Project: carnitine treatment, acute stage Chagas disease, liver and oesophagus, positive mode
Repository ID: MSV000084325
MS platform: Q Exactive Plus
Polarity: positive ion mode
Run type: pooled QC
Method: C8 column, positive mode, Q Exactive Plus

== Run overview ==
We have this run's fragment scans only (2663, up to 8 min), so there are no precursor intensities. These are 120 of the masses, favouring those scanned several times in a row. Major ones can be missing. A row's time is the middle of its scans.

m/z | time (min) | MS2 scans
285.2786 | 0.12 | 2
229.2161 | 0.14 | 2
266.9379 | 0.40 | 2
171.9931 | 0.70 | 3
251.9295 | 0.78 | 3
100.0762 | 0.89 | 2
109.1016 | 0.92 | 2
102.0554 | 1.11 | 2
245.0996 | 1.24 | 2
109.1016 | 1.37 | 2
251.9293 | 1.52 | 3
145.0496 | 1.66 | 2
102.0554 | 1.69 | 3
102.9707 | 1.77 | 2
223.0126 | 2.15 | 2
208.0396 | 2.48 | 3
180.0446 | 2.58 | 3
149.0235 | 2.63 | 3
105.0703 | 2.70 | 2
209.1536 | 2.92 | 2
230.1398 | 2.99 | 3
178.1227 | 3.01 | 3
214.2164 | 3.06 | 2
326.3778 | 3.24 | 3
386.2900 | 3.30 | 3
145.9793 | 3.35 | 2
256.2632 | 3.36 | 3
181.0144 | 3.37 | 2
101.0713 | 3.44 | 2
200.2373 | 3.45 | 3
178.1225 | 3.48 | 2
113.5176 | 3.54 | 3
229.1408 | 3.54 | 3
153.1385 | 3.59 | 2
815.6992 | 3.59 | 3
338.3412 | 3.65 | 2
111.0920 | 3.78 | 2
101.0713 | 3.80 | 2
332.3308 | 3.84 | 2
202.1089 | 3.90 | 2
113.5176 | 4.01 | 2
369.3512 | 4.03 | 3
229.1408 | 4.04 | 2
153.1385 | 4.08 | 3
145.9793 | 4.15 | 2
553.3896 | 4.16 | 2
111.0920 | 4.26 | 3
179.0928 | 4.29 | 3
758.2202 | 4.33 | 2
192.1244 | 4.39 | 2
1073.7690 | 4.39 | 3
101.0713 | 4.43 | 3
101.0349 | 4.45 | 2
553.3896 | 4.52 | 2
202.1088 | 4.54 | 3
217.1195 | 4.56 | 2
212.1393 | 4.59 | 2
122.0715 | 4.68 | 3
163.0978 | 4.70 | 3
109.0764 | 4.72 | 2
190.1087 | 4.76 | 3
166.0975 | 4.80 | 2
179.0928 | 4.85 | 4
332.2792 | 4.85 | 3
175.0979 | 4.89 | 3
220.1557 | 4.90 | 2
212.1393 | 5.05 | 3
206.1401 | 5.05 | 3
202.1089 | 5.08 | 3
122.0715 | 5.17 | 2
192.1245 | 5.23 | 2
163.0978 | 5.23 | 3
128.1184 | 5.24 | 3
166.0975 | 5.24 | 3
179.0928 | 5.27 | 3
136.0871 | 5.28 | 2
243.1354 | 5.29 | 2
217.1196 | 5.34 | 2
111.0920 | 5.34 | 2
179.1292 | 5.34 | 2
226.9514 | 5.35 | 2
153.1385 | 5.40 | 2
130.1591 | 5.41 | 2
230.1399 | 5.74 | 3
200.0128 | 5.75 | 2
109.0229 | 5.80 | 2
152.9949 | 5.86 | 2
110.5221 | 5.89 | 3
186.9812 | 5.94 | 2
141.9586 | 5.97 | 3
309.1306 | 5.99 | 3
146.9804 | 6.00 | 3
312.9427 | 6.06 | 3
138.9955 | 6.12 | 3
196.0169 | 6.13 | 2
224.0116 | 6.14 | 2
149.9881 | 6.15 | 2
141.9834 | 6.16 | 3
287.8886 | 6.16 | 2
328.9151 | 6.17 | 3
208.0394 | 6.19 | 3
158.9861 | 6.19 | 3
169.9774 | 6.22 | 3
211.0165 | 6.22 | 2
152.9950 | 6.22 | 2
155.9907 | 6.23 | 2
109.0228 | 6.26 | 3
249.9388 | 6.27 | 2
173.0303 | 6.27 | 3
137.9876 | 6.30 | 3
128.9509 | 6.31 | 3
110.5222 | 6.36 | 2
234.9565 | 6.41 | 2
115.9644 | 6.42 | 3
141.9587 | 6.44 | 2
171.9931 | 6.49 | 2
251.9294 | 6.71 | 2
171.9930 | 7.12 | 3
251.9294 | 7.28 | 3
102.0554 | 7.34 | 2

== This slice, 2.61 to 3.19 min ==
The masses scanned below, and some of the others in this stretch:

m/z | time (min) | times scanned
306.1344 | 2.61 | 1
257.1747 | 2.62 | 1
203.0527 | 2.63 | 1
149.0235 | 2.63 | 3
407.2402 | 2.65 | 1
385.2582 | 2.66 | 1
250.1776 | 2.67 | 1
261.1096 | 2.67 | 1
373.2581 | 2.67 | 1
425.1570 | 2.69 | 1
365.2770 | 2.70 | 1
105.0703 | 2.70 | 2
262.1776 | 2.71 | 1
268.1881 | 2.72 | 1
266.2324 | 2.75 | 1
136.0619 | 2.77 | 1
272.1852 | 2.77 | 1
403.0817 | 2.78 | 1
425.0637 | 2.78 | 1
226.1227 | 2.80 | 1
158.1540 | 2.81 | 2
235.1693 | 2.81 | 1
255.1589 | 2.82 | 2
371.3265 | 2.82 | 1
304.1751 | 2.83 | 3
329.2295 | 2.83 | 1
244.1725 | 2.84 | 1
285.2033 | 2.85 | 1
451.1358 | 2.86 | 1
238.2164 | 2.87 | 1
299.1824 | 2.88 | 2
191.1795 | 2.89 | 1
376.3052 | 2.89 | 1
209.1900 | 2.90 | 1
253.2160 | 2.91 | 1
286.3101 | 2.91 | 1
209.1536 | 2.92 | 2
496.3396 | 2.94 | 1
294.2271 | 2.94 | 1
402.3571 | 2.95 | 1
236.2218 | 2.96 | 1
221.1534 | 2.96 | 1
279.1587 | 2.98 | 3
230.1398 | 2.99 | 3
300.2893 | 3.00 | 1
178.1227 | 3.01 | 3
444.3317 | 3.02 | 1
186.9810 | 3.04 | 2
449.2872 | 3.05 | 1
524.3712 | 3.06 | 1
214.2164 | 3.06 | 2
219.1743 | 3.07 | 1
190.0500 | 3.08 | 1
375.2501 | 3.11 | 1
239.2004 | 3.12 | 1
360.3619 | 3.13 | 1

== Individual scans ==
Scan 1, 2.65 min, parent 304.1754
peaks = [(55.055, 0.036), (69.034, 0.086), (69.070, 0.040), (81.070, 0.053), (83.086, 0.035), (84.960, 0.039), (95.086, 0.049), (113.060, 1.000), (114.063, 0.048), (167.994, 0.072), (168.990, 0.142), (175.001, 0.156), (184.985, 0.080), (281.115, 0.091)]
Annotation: The ion is C14H26NO6+. Confidence 0.98. Class: Carboxylic acids and derivatives.
Peak assignments: 69.034 = C4H5O+; 81.070 = C6H9+; 95.086 = C7H11+; 113.060 = C6H9O2+ (loss of C8H17NO4)

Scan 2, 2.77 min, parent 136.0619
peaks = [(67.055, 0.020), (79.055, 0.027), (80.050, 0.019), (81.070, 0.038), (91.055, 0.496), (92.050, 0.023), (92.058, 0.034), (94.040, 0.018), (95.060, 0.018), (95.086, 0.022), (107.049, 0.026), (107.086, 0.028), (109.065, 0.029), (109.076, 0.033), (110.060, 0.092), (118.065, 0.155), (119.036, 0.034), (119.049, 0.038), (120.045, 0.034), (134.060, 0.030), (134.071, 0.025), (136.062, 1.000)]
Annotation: Ion formula probably C5H6N5+.

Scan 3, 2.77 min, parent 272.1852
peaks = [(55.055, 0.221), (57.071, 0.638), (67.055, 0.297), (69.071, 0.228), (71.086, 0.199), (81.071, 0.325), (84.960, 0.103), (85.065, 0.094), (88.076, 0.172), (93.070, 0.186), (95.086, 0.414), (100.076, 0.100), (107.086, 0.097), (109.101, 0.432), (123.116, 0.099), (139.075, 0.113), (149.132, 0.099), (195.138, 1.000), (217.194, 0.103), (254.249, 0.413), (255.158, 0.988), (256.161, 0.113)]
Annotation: The ion is C14H26NO4+. Confidence 0.99.
Peak assignments: 55.055 = C4H7+; 57.071 = C4H9+; 67.055 = C5H7+; 69.071 = C5H9+; 71.086 = C5H11+; 81.071 = C6H9+ (loss of C8H17NO4); 85.065 = C5H9O+ (loss of C9H17NO3); 93.070 = C7H9+ (loss of C7H17NO4); 95.086 = C7H11+ (loss of C7H15NO4); 107.086 = C8H11+ (loss of C6H15NO4); 109.101 = C8H13+ (loss of C6H13NO4); 123.116 = C9H15+ (loss of C5H11NO4); 139.075 = C8H11O2+ (loss of C6H15NO2); 149.132 = C11H17+ (loss of C3H9NO4); 195.138 = C12H19O2+ (loss of C2H7NO2); 255.158 = C14H23O4+ (loss of NH3)

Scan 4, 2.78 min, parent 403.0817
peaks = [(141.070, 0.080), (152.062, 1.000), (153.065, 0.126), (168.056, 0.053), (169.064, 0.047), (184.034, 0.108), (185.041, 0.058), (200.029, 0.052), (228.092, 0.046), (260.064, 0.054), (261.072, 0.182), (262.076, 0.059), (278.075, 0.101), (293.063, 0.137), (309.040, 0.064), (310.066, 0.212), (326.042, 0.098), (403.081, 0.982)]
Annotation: C24H19O2S2+; most likely C24H18O2S2 as [M+H]+. No structure assigned. Confidence 0.74. Class: Benzene and substituted derivatives.
Peak assignments: 141.070 = C11H9+; 152.062 = C12H8+•; 184.034 = C12H8S+•; 185.041 = C12H9S+; 261.072 = C18H13S+ (loss of C6H6O2S); 278.075 = C18H14OS+•; 293.063 = C18H13O2S+ (loss of C6H6S); 309.040 = C18H13OS2+ (loss of C6H6O); 403.081 = C24H19O2S2+ (precursor)
Possible structures (probability): 1-(benzenesulfinyl)-4-[4-(benzenesulfinyl)phenyl]benzene, O=S(c1ccccc1)c1ccc(-c2ccc(S(=O)c3ccccc3)cc2)cc1 as [M+H]+, p=0.44; O=S(c1ccccc1)c1ccc([S+](=O)(c2ccccc2)c2ccccc2)cc1 as [M]+ (in silico), p=0.04; something else, p=0.52

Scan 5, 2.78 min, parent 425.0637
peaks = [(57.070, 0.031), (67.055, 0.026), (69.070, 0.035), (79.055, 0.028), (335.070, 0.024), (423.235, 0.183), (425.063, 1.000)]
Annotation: Comes out with scan 4, and together they fit one molecule, C24H18O2S2, as [M+H]+ there and [M+Na]+ here. That would make the ion C24H18NaO2S2+.

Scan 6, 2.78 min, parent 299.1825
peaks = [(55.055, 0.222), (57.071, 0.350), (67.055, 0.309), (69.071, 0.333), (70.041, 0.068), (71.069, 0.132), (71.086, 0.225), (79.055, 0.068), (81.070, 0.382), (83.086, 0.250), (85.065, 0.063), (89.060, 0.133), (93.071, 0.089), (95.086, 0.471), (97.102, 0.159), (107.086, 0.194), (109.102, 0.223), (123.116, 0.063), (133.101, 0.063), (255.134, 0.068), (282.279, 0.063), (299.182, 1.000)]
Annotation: Ion formula probably C14H28NaO5+. Confidence 0.56.
Peak assignments: 55.055 = C4H7+; 57.071 = C4H9+; 67.055 = C5H7+; 69.071 = C5H9+; 71.086 = C5H11+; 79.055 = C6H7+; 81.070 = C6H9+; 83.086 = C6H11+; 85.065 = C5H9O+; 89.060 = C4H9O2+; 93.071 = C7H9+; 95.086 = C7H11+; 97.102 = C7H13+; 107.086 = C8H11+; 109.102 = C8H13+; 123.116 = C9H15+; 133.101 = C10H13+; 299.182 = C14H28NaO5+ (precursor)

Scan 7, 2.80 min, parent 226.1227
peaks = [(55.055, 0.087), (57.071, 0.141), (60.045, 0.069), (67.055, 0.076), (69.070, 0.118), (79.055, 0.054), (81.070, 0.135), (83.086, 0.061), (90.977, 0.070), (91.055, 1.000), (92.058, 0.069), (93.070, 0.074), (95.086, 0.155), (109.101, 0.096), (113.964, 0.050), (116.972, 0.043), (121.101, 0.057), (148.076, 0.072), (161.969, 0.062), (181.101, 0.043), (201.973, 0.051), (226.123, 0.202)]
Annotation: The ion is C15H16NO+. Confidence 1.00.
Peak assignments: 55.055 = C4H7+ (loss of C11H9NO); 57.071 = C4H9+ (loss of C11H7NO); 60.045 = C2H6NO+ (loss of C13H10); 67.055 = C5H7+ (loss of C10H9NO); 69.070 = C5H9+ (loss of C10H7NO); 79.055 = C6H7+ (loss of C9H9NO); 81.070 = C6H9+ (loss of C9H7NO); 83.086 = C6H11+ (loss of C9H5NO); 91.055 = C7H7+ (loss of C8H9NO); 93.070 = C7H9+ (loss of C8H7NO); 95.086 = C7H11+ (loss of C8H5NO); 121.101 = C9H13+ (loss of C6H3NO); 148.076 = C9H10NO+ (loss of C6H6); 181.101 = C14H13+ (loss of CH3NO); 226.123 = C15H16NO+ (precursor)

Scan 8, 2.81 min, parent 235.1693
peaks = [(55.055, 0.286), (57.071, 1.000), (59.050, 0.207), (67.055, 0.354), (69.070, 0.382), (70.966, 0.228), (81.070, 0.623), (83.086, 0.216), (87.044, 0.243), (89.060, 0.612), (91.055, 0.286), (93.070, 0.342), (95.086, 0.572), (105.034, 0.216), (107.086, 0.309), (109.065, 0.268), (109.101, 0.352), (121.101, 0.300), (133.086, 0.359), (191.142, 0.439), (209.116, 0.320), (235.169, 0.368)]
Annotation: C15H23O2+; most likely C15H22O2 as [M+H]+. No structure assigned. Confidence 0.92.
Peak assignments: 55.055 = C4H7+ (loss of C11H16O2); 57.071 = C4H9+ (loss of C11H14O2); 59.050 = C3H7O+ (loss of C12H16O); 67.055 = C5H7+ (loss of C10H16O2); 69.070 = C5H9+ (loss of C10H14O2); 81.070 = C6H9+ (loss of C9H14O2); 83.086 = C6H11+ (loss of C9H12O2); 87.044 = C4H7O2+ (loss of C11H16); 91.055 = C7H7+ (loss of C8H16O2); 93.070 = C7H9+ (loss of C8H14O2); 95.086 = C7H11+ (loss of C8H12O2); 105.034 = C7H5O+ (loss of C8H18O); 107.086 = C8H11+ (loss of C7H12O2); 109.065 = C7H9O+ (loss of C8H14O); 109.101 = C8H13+ (loss of C7H10O2); 121.101 = C9H13+ (loss of C6H10O2); 191.142 = C13H19O+ (loss of C2H4O); 235.169 = C15H23O2+ (precursor)

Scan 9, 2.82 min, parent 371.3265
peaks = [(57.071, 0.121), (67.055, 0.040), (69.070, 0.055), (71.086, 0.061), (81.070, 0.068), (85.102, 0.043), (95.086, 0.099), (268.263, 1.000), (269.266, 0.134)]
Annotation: C21H43N2O3, seen as [M]+. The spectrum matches Myristamidopropyl betaine, CCCCCCCCCCCCCC(=O)NCCC[N+](C)(C)CC(=O)O (MSI level 2). Chain isomers are possible.
Peak assignments: 57.071 = C4H9+; 67.055 = C5H7+; 69.070 = C5H9+; 71.086 = C5H11+; 81.070 = C6H9+; 85.102 = C6H13+; 95.086 = C7H11+; 268.263 = C17H34NO+ (loss of C4H9NO2)

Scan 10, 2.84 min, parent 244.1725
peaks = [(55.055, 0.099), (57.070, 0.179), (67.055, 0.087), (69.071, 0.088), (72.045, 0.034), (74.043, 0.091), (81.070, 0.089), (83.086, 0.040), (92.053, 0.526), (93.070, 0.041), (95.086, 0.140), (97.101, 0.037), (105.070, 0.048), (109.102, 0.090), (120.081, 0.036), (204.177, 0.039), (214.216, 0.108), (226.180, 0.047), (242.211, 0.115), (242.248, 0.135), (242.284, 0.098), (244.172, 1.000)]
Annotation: Small ions: 109.102 C8H13+, 97.101 C7H13+, 95.086 C7H11+, 83.086 C6H11+, 81.070 C6H9+, 72.045 C3H6NO+, 69.071 C5H9+, 67.055 C5H7+, 57.070 C4H9+, 55.055 C4H7+. Tentative formulas, best first: C13H26NOS+ 0.45. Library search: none.

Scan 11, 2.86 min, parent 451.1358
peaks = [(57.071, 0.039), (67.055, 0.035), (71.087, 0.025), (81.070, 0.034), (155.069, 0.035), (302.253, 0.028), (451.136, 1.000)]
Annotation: Ion formula probably C23H24NaO8+. Confidence 0.52.
Peak assignments: 57.071 = C4H9+; 67.055 = C5H7+; 71.087 = C5H11+; 81.070 = C6H9+; 155.069 = C8H11O3+; 451.136 = C23H24NaO8+ (precursor)

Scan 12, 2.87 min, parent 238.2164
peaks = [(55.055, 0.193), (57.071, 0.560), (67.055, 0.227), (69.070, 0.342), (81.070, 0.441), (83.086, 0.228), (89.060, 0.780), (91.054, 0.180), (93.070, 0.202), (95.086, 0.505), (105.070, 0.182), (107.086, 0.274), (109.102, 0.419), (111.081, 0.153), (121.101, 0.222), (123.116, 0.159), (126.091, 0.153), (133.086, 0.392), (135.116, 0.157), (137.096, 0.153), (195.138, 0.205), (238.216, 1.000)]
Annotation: Ion formula probably C15H28NO+. This spectrum alone may not be enough to confirm it. Confidence 0.80.
Peak assignments: 55.055 = C4H7+ (loss of C11H21NO); 57.071 = C4H9+ (loss of C11H19NO); 67.055 = C5H7+ (loss of C10H21NO); 69.070 = C5H9+ (loss of C10H19NO); 81.070 = C6H9+ (loss of C9H19NO); 83.086 = C6H11+ (loss of C9H17NO); 91.054 = C7H7+; 93.070 = C7H9+ (loss of C8H19NO); 95.086 = C7H11+ (loss of C8H17NO); 105.070 = C8H9+; 107.086 = C8H11+ (loss of C7H17NO); 109.102 = C8H13+ (loss of C7H15NO); 111.081 = C7H11O+ (loss of C8H17N); 121.101 = C9H13+ (loss of C6H15NO); 123.116 = C9H15+ (loss of C6H13NO); 126.091 = C7H12NO+ (loss of C8H16); 135.116 = C10H15+ (loss of C5H13NO); 137.096 = C9H13O+ (loss of C6H15N); 238.216 = C15H28NO+ (precursor)

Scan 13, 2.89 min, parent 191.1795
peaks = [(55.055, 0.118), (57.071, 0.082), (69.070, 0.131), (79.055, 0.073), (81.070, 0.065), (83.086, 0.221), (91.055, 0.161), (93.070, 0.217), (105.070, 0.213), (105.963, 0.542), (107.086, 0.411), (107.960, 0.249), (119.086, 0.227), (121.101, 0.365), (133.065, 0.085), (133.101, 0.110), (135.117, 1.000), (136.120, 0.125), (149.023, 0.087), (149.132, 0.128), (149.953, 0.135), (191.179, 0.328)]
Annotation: The ion is C14H23+. Possibly formed in the source. Confidence 1.00.
Peak assignments: 55.055 = C4H7+ (loss of C10H16); 57.071 = C4H9+ (loss of C10H14); 69.070 = C5H9+ (loss of C9H14); 79.055 = C6H7+ (loss of C8H16); 81.070 = C6H9+ (loss of C8H14); 83.086 = C6H11+ (loss of C8H12); 91.055 = C7H7+ (loss of C7H16); 93.070 = C7H9+ (loss of C7H14); 105.070 = C8H9+ (loss of C6H14); 107.086 = C8H11+ (loss of C6H12); 119.086 = C9H11+ (loss of C5H12); 121.101 = C9H13+ (loss of C5H10); 133.101 = C10H13+ (loss of C4H10); 135.117 = C10H15+ (loss of C4H8); 149.132 = C11H17+ (loss of C3H6); 191.179 = C14H23+ (precursor)

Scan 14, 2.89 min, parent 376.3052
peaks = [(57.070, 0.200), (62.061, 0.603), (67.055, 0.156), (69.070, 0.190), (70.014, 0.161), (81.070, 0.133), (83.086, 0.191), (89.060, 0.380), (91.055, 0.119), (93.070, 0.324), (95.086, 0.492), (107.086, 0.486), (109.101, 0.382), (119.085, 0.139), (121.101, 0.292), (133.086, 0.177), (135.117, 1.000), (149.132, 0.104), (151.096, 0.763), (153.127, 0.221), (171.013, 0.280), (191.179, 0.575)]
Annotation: The ion is C20H42NO5+. Confidence 0.93.
Peak assignments: 57.070 = C4H9+; 67.055 = C5H7+; 69.070 = C5H9+; 81.070 = C6H9+; 83.086 = C6H11+; 91.055 = C7H7+; 93.070 = C7H9+; 95.086 = C7H11+; 107.086 = C8H11+; 109.101 = C8H13+; 119.085 = C9H11+; 121.101 = C9H13+; 135.117 = C10H15+; 149.132 = C11H17+; 151.096 = C6H15O4+; 153.127 = C10H17O+; 191.179 = C14H23+

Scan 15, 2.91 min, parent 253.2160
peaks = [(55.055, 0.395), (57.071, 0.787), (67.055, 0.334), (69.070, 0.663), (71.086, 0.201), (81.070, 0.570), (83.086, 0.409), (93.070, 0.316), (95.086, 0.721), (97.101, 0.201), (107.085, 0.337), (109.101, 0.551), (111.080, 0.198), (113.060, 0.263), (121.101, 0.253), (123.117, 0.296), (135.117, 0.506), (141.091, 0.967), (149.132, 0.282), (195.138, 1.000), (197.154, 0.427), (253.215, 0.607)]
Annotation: The ion is C16H29O2+. Confidence 1.00.
Peak assignments: 55.055 = C4H7+ (loss of C12H22O2); 57.071 = C4H9+ (loss of C12H20O2); 67.055 = C5H7+ (loss of C11H22O2); 69.070 = C5H9+ (loss of C11H20O2); 71.086 = C5H11+ (loss of C11H18O2); 81.070 = C6H9+ (loss of C10H20O2); 83.086 = C6H11+ (loss of C10H18O2); 93.070 = C7H9+ (loss of C9H20O2); 95.086 = C7H11+ (loss of C9H18O2); 97.101 = C7H13+ (loss of C9H16O2); 107.085 = C8H11+ (loss of C8H18O2); 109.101 = C8H13+ (loss of C8H16O2); 111.080 = C7H11O+ (loss of C9H18O); 113.060 = C6H9O2+ (loss of C10H20); 121.101 = C9H13+ (loss of C7H16O2); 123.117 = C9H15+ (loss of C7H14O2); 135.117 = C10H15+ (loss of C6H14O2); 141.091 = C8H13O2+ (loss of C8H16); 149.132 = C11H17+ (loss of C5H12O2); 195.138 = C12H19O2+ (loss of C4H10); 197.154 = C12H21O2+ (loss of C4H8); 253.215 = C16H29O2+ (precursor)

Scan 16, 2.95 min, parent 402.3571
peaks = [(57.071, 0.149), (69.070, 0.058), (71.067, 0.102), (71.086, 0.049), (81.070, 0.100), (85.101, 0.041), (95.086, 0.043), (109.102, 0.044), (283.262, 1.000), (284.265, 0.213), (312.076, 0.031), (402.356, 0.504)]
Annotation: The ion is C23H48NO4+. Confidence 0.99.
Peak assignments: 57.071 = C4H9+; 69.070 = C5H9+; 71.086 = C5H11+; 81.070 = C6H9+; 85.101 = C6H13+; 95.086 = C7H11+; 109.102 = C8H13+; 283.262 = C18H35O2+ (loss of C5H13NO2); 402.356 = C23H48NO4+ (precursor)
Possible structures for C23H48NO4 [M]+ (probability): 2-hexadecanoyloxyethyl-bis(2-hydroxyethyl)-methylazanium, CCCCCCCCCCCCCCCC(=O)OCC[N+](C)(CCO)CCO, p=0.37; something else, p=0.63

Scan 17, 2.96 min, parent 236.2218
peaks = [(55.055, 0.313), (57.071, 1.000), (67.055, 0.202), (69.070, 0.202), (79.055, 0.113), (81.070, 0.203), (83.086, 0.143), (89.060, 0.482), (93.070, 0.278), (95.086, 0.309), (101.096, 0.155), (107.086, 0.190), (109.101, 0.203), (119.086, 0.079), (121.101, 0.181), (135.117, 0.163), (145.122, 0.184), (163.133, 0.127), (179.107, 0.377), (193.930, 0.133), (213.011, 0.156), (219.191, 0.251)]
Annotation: C12H30NO3+; most likely C12H26O3 as [M+NH4]+. No structure assigned. Confidence 0.99. Class: Organooxygen compounds.
Peak assignments: 55.055 = C4H7+; 57.071 = C4H9+; 67.055 = C5H7+; 69.070 = C5H9+; 79.055 = C6H7+; 81.070 = C6H9+; 83.086 = C6H11+; 93.070 = C7H9+; 95.086 = C7H11+; 101.096 = C6H13O+; 107.086 = C8H11+; 109.101 = C8H13+; 121.101 = C9H13+; 163.133 = C8H19O3+ (loss of C4H11N)
Possible structures for C12H26O3 [M+NH4]+ (probability): 1-[2-(2-butoxyethoxy)ethoxy]butane, CCCCOCCOCCOCCCC, p=0.39; something else, p=0.61

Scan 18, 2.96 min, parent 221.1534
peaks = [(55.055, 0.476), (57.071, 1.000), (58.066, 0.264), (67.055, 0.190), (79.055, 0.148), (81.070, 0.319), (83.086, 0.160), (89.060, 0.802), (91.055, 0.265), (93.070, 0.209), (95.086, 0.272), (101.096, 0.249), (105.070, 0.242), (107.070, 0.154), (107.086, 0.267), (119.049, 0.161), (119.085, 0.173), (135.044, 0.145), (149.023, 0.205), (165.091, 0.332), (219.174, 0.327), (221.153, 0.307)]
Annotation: The ion is C14H21O2+. Confidence 1.00.
Peak assignments: 55.055 = C4H7+ (loss of C10H14O2); 57.071 = C4H9+ (loss of C10H12O2); 67.055 = C5H7+ (loss of C9H14O2); 79.055 = C6H7+ (loss of C8H14O2); 81.070 = C6H9+ (loss of C8H12O2); 83.086 = C6H11+ (loss of C8H10O2); 91.055 = C7H7+ (loss of C7H14O2); 93.070 = C7H9+ (loss of C7H12O2); 95.086 = C7H11+ (loss of C7H10O2); 101.096 = C6H13O+ (loss of C8H8O); 105.070 = C8H9+ (loss of C6H12O2); 107.086 = C8H11+ (loss of C6H10O2); 119.049 = C8H7O+ (loss of C6H14O); 119.085 = C9H11+ (loss of C5H10O2); 135.044 = C8H7O2+ (loss of C6H14); 165.091 = C10H13O2+ (loss of C4H8); 221.153 = C14H21O2+ (precursor)

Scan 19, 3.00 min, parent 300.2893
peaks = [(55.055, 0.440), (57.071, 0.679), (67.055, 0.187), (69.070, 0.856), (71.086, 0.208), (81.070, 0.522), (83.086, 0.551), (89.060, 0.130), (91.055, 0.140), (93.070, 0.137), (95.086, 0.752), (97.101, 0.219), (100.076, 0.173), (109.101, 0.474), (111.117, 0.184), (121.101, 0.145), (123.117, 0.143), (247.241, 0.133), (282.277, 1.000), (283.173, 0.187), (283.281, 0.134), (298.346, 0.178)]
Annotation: The ion is C18H38NO2+. Confidence 1.00. Class: Fatty Acyls.
Peak assignments: 55.055 = C4H7+; 57.071 = C4H9+; 67.055 = C5H7+; 69.070 = C5H9+; 71.086 = C5H11+; 81.070 = C6H9+; 83.086 = C6H11+; 91.055 = C7H7+; 93.070 = C7H9+; 95.086 = C7H11+; 97.101 = C7H13+; 100.076 = C5H10NO+; 109.101 = C8H13+; 111.117 = C8H15+ (loss of C10H23NO2); 121.101 = C9H13+; 123.117 = C9H15+

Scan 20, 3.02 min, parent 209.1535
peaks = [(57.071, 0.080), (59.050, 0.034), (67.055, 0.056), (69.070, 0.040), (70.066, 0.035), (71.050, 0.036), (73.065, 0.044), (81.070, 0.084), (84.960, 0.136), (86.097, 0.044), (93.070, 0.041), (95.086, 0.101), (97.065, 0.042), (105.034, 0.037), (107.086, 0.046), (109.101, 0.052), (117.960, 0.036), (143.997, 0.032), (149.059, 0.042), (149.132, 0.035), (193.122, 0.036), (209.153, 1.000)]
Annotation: Precursor loses C2H4O2 to 149.132. Small ions: 149.132 C11H17+, 109.101 C8H13+, 107.086 C8H11+, 97.065 C6H9O+, 95.086 C7H11+, 93.070 C7H9+, 86.097 C5H12N+, 81.070 C6H9+, 73.065 C4H9O+, 71.050 C4H7O+, 69.070 C5H9+, 67.055 C5H7+, 59.050 C3H7O+, 57.071 C4H9+. Formula: undetermined. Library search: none.

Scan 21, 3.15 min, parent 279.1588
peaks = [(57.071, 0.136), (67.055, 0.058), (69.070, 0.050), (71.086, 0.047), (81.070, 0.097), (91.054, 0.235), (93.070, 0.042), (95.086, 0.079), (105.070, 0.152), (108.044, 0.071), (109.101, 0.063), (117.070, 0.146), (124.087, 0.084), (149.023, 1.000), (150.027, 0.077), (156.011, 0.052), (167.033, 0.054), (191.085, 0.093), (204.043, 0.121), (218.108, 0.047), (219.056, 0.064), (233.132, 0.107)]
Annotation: C16H23O4+; most likely C16H22O4 as [M+H]+. No structure assigned. Confidence 1.00. Class: Benzene and substituted derivatives.
Peak assignments: 57.071 = C4H9+; 67.055 = C5H7+; 69.070 = C5H9+; 71.086 = C5H11+; 81.070 = C6H9+ (loss of C10H14O4); 91.054 = C7H7+ (loss of C9H16O4); 93.070 = C7H9+ (loss of C9H14O4); 95.086 = C7H11+ (loss of C9H12O4); 105.070 = C8H9+ (loss of C8H14O4); 109.101 = C8H13+ (loss of C8H10O4); 117.070 = C9H9+ (loss of C7H14O4); 149.023 = C8H5O3+ (loss of C8H18O); 167.033 = C8H7O4+ (loss of C8H16); 191.085 = C15H11+
Possible structures for C16H22O4 [M+H]+ (probability): Dibutyl phthalate, CCCCOC(=O)c1ccccc1C(=O)OCCCC, p=0.19; MEHP, CCCCC(CC)COC(=O)c1ccccc1C(=O)O, p=0.12; Octyl hydrogen phthalate, CCCCCCCCOC(=O)c1ccccc1C(=O)O, p=0.09; Diisobutyl phthalate, CC(C)COC(=O)c1ccccc1C(=O)OCC(C)C, p=0.06; Di-tert-butyl phthalate, CC(C)(C)OC(=O)c1ccccc1C(=O)OC(C)(C)C, p=0.06; something else, p=0.48

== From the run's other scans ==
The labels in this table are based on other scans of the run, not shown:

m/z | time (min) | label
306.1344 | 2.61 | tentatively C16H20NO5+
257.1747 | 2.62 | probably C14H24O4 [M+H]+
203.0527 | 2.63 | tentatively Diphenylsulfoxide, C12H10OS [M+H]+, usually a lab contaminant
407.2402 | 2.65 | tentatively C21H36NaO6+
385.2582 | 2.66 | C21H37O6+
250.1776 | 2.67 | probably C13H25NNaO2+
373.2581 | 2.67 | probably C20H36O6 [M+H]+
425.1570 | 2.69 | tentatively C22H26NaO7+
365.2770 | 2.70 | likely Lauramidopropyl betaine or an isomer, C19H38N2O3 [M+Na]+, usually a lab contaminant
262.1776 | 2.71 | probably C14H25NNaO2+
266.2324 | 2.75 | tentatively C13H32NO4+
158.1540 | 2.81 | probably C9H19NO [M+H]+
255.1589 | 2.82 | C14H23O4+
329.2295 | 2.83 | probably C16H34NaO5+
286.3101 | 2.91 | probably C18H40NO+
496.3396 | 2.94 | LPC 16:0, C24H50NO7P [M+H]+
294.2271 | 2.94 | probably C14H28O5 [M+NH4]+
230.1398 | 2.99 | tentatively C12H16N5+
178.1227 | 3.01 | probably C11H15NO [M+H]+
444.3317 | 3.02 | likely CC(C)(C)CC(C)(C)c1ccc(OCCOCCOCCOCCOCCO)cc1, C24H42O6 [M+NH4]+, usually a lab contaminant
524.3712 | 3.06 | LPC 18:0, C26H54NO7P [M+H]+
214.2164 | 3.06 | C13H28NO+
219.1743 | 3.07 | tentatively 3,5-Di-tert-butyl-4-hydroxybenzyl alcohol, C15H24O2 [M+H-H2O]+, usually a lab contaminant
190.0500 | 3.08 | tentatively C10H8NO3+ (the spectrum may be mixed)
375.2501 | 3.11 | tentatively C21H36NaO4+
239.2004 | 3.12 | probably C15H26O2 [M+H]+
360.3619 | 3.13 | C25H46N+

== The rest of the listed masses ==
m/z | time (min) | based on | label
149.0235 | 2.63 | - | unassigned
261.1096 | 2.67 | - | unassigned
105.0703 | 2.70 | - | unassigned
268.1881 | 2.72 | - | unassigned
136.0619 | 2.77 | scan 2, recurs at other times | tentatively C5H6N5+ (perhaps background, or a peak's tail)
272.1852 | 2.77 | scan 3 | C14H26NO4+
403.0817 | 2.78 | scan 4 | probably C24H18O2S2 [M+H]+
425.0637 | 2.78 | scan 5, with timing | probably [M+Na]+ of the molecule that gives 403.0817 (C24H18O2S2)
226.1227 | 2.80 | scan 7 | C15H16NO+
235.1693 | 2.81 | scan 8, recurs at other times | probably C15H22O2 [M+H]+ (perhaps background, or a peak's tail)
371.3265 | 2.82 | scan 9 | putatively Myristamidopropyl betaine or an isomer, C21H43N2O3 [M]+, usually a lab contaminant
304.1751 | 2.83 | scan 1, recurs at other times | C14H26NO6+ (perhaps background, or a peak's tail)
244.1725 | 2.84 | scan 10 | unassigned
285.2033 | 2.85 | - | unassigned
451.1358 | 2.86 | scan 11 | tentatively C23H24NaO8+
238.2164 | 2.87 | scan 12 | tentatively C15H28NO+
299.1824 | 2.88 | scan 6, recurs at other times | tentatively C14H28NaO5+ (perhaps background, or a peak's tail)
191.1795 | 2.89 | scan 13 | C14H23+
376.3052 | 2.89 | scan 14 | C20H42NO5+
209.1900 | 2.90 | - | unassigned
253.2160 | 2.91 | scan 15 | C16H29O2+
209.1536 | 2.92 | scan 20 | unassigned
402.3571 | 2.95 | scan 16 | C23H48NO4+
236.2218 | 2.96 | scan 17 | probably C12H26O3 [M+NH4]+
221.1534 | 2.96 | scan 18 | C14H21O2+
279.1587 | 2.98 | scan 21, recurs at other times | probably C16H22O4 [M+H]+ (perhaps background, or a peak's tail)
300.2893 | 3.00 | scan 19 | C18H38NO2+
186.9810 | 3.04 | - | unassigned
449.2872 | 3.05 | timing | probably [M+Na]+ of the molecule that gives 444.3317 (likely CC(C)(C)CC(C)(C)c1ccc(OCCOCCOCCOCCOCCO)cc1), usually a lab contaminant

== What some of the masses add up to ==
- At 2.78 min, 2 masses probably come from one molecule, C24H18O2S2: 403.0817 [M+H]+ and 425.0637 [M+Na]+.
- At 3.02 min, 2 masses probably come from one molecule, likely CC(C)(C)CC(C)(C)c1ccc(OCCOCCOCCOCCOCCO)cc1 (C24H42O6), usually a lab contaminant: 444.3317 [M+NH4]+ and 449.2872 [M+Na]+.